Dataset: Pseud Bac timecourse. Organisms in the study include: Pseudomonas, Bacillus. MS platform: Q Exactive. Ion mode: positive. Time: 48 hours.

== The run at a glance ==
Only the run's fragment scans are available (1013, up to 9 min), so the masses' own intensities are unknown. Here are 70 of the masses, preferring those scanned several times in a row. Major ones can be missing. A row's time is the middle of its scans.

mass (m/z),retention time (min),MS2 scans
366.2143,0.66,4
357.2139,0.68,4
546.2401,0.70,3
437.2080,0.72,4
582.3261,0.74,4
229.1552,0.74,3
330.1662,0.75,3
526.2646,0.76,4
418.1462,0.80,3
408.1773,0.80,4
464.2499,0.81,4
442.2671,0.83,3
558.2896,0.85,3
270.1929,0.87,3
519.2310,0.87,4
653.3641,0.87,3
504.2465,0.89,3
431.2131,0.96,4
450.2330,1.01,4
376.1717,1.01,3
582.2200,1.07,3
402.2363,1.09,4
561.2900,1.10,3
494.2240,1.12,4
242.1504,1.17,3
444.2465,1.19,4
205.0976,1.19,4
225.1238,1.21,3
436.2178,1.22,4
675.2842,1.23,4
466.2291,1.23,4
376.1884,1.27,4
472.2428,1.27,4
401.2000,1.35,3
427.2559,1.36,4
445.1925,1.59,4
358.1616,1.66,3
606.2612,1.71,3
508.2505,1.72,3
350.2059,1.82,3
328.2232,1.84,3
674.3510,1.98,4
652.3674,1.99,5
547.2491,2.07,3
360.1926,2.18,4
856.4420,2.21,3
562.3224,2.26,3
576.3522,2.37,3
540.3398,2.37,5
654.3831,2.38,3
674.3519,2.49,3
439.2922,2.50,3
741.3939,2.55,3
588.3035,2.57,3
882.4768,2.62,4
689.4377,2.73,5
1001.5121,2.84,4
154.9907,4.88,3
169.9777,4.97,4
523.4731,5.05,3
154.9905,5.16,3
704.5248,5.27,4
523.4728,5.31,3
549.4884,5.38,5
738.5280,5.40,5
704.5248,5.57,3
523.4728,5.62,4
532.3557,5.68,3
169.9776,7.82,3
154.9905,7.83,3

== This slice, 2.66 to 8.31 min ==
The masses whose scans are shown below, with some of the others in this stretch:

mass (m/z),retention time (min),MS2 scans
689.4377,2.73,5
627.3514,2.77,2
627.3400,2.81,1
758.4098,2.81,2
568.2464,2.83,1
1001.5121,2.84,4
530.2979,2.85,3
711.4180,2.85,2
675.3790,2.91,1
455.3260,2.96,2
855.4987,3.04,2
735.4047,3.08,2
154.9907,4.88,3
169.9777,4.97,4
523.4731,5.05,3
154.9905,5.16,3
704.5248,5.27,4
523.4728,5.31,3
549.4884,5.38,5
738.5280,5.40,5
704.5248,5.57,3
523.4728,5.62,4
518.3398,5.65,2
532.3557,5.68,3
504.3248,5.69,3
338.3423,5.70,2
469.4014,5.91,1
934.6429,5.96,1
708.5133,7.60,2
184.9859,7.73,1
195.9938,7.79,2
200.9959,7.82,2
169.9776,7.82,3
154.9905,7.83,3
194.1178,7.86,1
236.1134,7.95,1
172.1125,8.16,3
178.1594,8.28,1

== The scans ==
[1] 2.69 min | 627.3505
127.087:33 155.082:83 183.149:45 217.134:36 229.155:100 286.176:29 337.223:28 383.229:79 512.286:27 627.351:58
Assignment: Likely formula C32H46N6O7 ([M+H]+, ion C32H47N6O7+). Class: Polypeptides.
Fragment ions:
m/z 127.087 C6H11N2O+
m/z 155.082 C7H11N2O2+
m/z 183.149 C10H19N2O+
m/z 217.134 C13H17N2O+
m/z 229.155 C11H21N2O3+
m/z 286.176 C13H24N3O4+
m/z 383.229 C18H31N4O5+
m/z 512.286 C27H38N5O5+
m/z 627.351 C32H47N6O7+ precursor
Ranked candidates for C32H46N6O7 [M+H]+:
Isoleucine, L-prolyl-phenylalanyl-prolylglycyl-prolyl-, CCC(C)C(NC(=O)C1CCCN1C(=O)CNC(=O)C1CCCN1C(=O)C(Cc1ccccc1)NC(=O)C1CCCN1)C(=O)O 14%
CC(C)CC(NC(=O)C1CCCN1C(=O)CNC(=O)C1CCCN1C(=O)C(N)Cc1ccccc1)C(=O)N1CCCC1C(=O)O (in silico) 5%
CCC(C)C(NC(=O)C1CCCN1C(=O)CNC(=O)C1CCCN1C(=O)C(N)Cc1ccccc1)C(=O)N1CCCC1C(=O)O (in silico) 3%
other 78%

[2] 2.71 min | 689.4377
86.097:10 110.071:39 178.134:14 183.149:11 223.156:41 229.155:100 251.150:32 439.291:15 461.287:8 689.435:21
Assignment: [M+H]+ of C34H56N8O7; a weak lead is CC(C)CC(NC(=O)C1CCCN1C(=O)C(CC(C)C)NC(=O)C1CCCN1C(=O)C(CC(C)C)NC(=O)C(N)Cc1cnc[nH]1)C(=O)O or something close to it.
Fragment ions:
m/z 86.097 C5H12N+
m/z 110.071 C5H8N3+
m/z 178.134 C10H16N3+
m/z 183.149 C10H19N2O+
m/z 229.155 C11H21N2O3+
m/z 461.287 C23H37N6O4+
m/z 689.435 C34H57N8O7+ precursor
Ranked candidates for C34H56N8O7 [M+H]+:
CC(C)CC(NC(=O)C1CCCN1C(=O)C(CC(C)C)NC(=O)C1CCCN1C(=O)C(CC(C)C)NC(=O)C(N)Cc1cnc[nH]1)C(=O)O 31%
CC(C)CC(N)C(=O)NC(Cc1cnc[nH]1)C(=O)NC(CC(C)C)C(=O)N1CCCC1C(=O)NC(CC(C)C)C(=O)N1CCCC1C(=O)O 4%
other 65%

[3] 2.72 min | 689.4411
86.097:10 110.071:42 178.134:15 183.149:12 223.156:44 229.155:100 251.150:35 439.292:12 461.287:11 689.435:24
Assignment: [M+H]+ of C34H56N8O7; a weak lead is CC(C)CC(NC(=O)C1CCCN1C(=O)C(CC(C)C)NC(=O)C1CCCN1C(=O)C(CC(C)C)NC(=O)C(N)Cc1cnc[nH]1)C(=O)O or something close to it.
Fragment ions:
m/z 86.097 C5H12N+
m/z 110.071 C5H8N3+
m/z 178.134 C10H16N3+
m/z 183.149 C10H19N2O+
m/z 229.155 C11H21N2O3+
m/z 689.435 C34H57N8O7+ precursor
Ranked candidates for C34H56N8O7 [M+H]+:
CC(C)CC(NC(=O)C1CCCN1C(=O)C(CC(C)C)NC(=O)C1CCCN1C(=O)C(CC(C)C)NC(=O)C(N)Cc1cnc[nH]1)C(=O)O 31%
CC(C)CC(N)C(=O)NC(Cc1cnc[nH]1)C(=O)NC(CC(C)C)C(=O)N1CCCC1C(=O)NC(CC(C)C)C(=O)N1CCCC1C(=O)O 4%
other 65%

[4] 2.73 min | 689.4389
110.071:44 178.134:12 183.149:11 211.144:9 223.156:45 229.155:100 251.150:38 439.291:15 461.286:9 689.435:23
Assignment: [M+H]+ of C34H56N8O7; a weak lead is CC(C)CC(NC(=O)C1CCCN1C(=O)C(CC(C)C)NC(=O)C1CCCN1C(=O)C(CC(C)C)NC(=O)C(N)Cc1cnc[nH]1)C(=O)O or something close to it.
Fragment ions:
m/z 110.071 C5H8N3+
m/z 178.134 C10H16N3+
m/z 183.149 C10H19N2O+
m/z 211.144 C11H19N2O2+
m/z 229.155 C11H21N2O3+
m/z 689.435 C34H57N8O7+ precursor
Ranked candidates for C34H56N8O7 [M+H]+:
CC(C)CC(NC(=O)C1CCCN1C(=O)C(CC(C)C)NC(=O)C1CCCN1C(=O)C(CC(C)C)NC(=O)C(N)Cc1cnc[nH]1)C(=O)O 31%
CC(C)CC(N)C(=O)NC(Cc1cnc[nH]1)C(=O)NC(CC(C)C)C(=O)N1CCCC1C(=O)NC(CC(C)C)C(=O)N1CCCC1C(=O)O 4%
other 65%

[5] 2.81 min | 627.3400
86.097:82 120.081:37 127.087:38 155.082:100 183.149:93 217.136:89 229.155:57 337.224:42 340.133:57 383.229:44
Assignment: Low-mass fragments fit 120.081 C8H10N+, 86.097 C5H12N+.

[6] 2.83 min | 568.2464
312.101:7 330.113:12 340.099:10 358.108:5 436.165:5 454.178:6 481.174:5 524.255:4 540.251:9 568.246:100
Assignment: Precursor loses CO to 540.251, CO2 to 524.255. Candidate ion formulas, none certain: C33H34N3O6+ 0.13.

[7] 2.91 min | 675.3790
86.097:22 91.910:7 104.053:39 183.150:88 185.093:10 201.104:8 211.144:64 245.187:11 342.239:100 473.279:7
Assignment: Ion formula probably C30H55N6O9S+.
Fragment ions:
m/z 86.097 C5H12N+
m/z 104.053 C4H10NS+
m/z 183.150 C10H19N2O+
m/z 185.093 C8H13N2O3+
m/z 201.104 C12H13N2O+
m/z 211.144 C11H19N2O2+
m/z 245.187 C12H25N2O3+
m/z 342.239 C17H32N3O4+

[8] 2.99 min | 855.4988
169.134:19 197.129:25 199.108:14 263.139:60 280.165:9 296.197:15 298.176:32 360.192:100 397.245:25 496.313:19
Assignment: [M+H]+ of C43H66N8O10; a weak lead is CC(C)C(NC(=O)C(NC(=O)C1CCCN1C(=O)C(N)C(C)O)C(C)C)C(=O)NC(C(=O)N1CCCC1C(=O)N1CCCC1C(=O)NC(Cc1ccccc1)C(=O)O)C(C)C or something close to it. Class: Polypeptides.
Fragment ions:
m/z 169.134 C9H17N2O+
m/z 197.129 C10H17N2O2+
m/z 199.108 C9H15N2O3+
m/z 263.139 C14H19N2O3+
m/z 280.165 C14H22N3O3+
m/z 296.197 C15H26N3O3+

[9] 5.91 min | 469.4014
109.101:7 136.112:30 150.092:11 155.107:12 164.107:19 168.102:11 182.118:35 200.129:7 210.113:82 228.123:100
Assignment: Candidate ion formulas, none certain: C27H53N2O4+ 0.86. The first would be C27H52N2O4 as [M+H]+. Under C27H53N2O4+: assigned product ions: 228.123 C11H18NO4+, 210.113 C11H16NO3+, 200.129 C10H18NO3+, 182.118 C10H16NO2+, 168.102 C9H14NO2+, 164.107 C10H14NO+, 155.107 C9H15O2+, 150.092 C9H12NO+, 136.112 C9H14N+, 109.101 C8H13+.

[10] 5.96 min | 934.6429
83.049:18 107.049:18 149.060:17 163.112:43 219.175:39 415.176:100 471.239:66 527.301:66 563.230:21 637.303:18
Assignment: [M+NH4]+ of C56H84O10, probably CC(C)(C)c1cc(CCC(=O)OCC(CO)(COC(=O)CCc2cc(C(C)(C)C)c(O)c(C(C)(C)C)c2)COC(=O)CCc2cc(C(C)(C)C)c(O)c(C(C)(C)C)c2)cc(C(C)(C)C)c1O.
Fragment ions:
m/z 83.049 C5H7O+
m/z 107.049 C7H7O+ hydroxybenzyl
m/z 149.060 C9H9O2+
m/z 163.112 C11H15O+
m/z 219.175 C15H23O+ from *Cc1cc(C(C)(C)C)c(O)c(C(C)(C)C)c1
m/z 415.176 C23H27O7+
m/z 471.239 C27H35O7+
m/z 527.301 C31H43O7+
m/z 637.303 C36H45O10+
Ranked candidates for C56H84O10 [M+NH4]+:
CC(C)(C)c1cc(CCC(=O)OCC(CO)(COC(=O)CCc2cc(C(C)(C)C)c(O)c(C(C)(C)C)c2)COC(=O)CCc2cc(C(C)(C)C)c(O)c(C(C)(C)C)c2)cc(C(C)(C)C)c1O 75%
other 25%

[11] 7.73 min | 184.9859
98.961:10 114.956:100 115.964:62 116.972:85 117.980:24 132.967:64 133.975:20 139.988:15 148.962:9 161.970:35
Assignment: Likely inorganic or metal-containing ion.

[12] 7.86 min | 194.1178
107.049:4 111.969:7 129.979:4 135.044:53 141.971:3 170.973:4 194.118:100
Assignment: Ion formula probably C11H16NO2+. The call may need more than this one scan.
Fragment ions:
m/z 107.049 C7H7O+ loss of C4H9NO
m/z 135.044 C8H7O2+ loss of C3H9N
m/z 194.118 C11H16NO2+ precursor
Ranked candidates for C11H16NO2 [M]+:
(4-carboxyphenyl)methyl-trimethylazanium, C[N+](C)(C)Cc1ccc(C(=O)O)cc1 26%
other 74%

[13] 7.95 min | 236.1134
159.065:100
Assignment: [M+NH4]+ of C9H14O6; a weak lead is triacetin, CC(=O)OCC(COC(C)=O)OC(C)=O or something close to it.
Fragment ions:
m/z 159.065 C7H11O4+ loss of C2H7NO2
Ranked candidates for C9H14O6 [M+NH4]+:
triacetin, CC(=O)OCC(COC(C)=O)OC(C)=O 48%
other 52%

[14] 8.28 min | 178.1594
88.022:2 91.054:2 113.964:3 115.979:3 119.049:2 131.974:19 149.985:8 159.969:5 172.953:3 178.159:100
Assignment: Low-mass fragments fit 91.054 C7H7+.

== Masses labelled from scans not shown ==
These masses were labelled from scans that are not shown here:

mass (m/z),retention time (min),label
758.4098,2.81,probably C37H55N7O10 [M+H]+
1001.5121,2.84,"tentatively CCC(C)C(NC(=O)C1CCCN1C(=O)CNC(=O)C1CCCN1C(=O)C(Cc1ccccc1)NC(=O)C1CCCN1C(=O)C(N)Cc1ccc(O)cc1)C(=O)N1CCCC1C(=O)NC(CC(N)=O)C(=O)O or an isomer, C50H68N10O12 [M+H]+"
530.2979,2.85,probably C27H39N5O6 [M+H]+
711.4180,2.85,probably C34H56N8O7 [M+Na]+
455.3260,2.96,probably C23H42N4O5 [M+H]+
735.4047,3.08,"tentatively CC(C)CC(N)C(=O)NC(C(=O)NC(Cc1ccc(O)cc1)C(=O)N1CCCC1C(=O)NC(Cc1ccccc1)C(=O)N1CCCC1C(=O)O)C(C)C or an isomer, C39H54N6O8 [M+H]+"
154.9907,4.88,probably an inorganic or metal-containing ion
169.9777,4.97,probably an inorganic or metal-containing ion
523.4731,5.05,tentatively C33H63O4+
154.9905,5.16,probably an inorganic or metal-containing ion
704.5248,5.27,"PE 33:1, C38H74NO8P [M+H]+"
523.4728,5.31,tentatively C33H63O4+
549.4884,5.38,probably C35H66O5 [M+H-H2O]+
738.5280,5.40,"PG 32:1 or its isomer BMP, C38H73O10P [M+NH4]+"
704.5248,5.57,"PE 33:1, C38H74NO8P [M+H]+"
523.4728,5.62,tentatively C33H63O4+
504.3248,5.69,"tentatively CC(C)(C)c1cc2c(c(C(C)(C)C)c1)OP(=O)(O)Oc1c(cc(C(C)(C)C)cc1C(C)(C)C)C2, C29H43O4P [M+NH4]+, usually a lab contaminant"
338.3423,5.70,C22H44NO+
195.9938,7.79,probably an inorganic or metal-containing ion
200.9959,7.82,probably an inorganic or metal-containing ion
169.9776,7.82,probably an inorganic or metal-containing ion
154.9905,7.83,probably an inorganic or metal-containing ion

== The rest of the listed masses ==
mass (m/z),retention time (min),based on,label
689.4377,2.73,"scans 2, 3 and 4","tentatively CC(C)CC(NC(=O)C1CCCN1C(=O)C(CC(C)C)NC(=O)C1CCCN1C(=O)C(CC(C)C)NC(=O)C(N)Cc1cnc[nH]1)C(=O)O or an isomer, C34H56N8O7 [M+H]+"
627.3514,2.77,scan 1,probably C32H46N6O7 [M+H]+
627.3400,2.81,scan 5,not assigned
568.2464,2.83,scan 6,not assigned
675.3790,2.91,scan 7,tentatively C30H55N6O9S+
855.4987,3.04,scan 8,"tentatively CC(C)C(NC(=O)C(NC(=O)C1CCCN1C(=O)C(N)C(C)O)C(C)C)C(=O)NC(C(=O)N1CCCC1C(=O)N1CCCC1C(=O)NC(Cc1ccccc1)C(=O)O)C(C)C or an isomer, C43H66N8O10 [M+H]+"
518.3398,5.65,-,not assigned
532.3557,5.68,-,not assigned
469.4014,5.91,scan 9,not assigned
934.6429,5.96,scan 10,"likely CC(C)(C)c1cc(CCC(=O)OCC(CO)(COC(=O)CCc2cc(C(C)(C)C)c(O)c(C(C)(C)C)c2)COC(=O)CCc2cc(C(C)(C)C)c(O)c(C(C)(C)C)c2)cc(C(C)(C)C)c1O, C56H84O10 [M+NH4]+, usually a lab contaminant"
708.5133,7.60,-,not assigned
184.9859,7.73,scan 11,probably an inorganic or metal-containing ion
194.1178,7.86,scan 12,tentatively C11H16NO2+
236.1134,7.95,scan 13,"tentatively triacetin or an isomer, C9H14O6 [M+NH4]+"
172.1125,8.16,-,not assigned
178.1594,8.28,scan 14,not assigned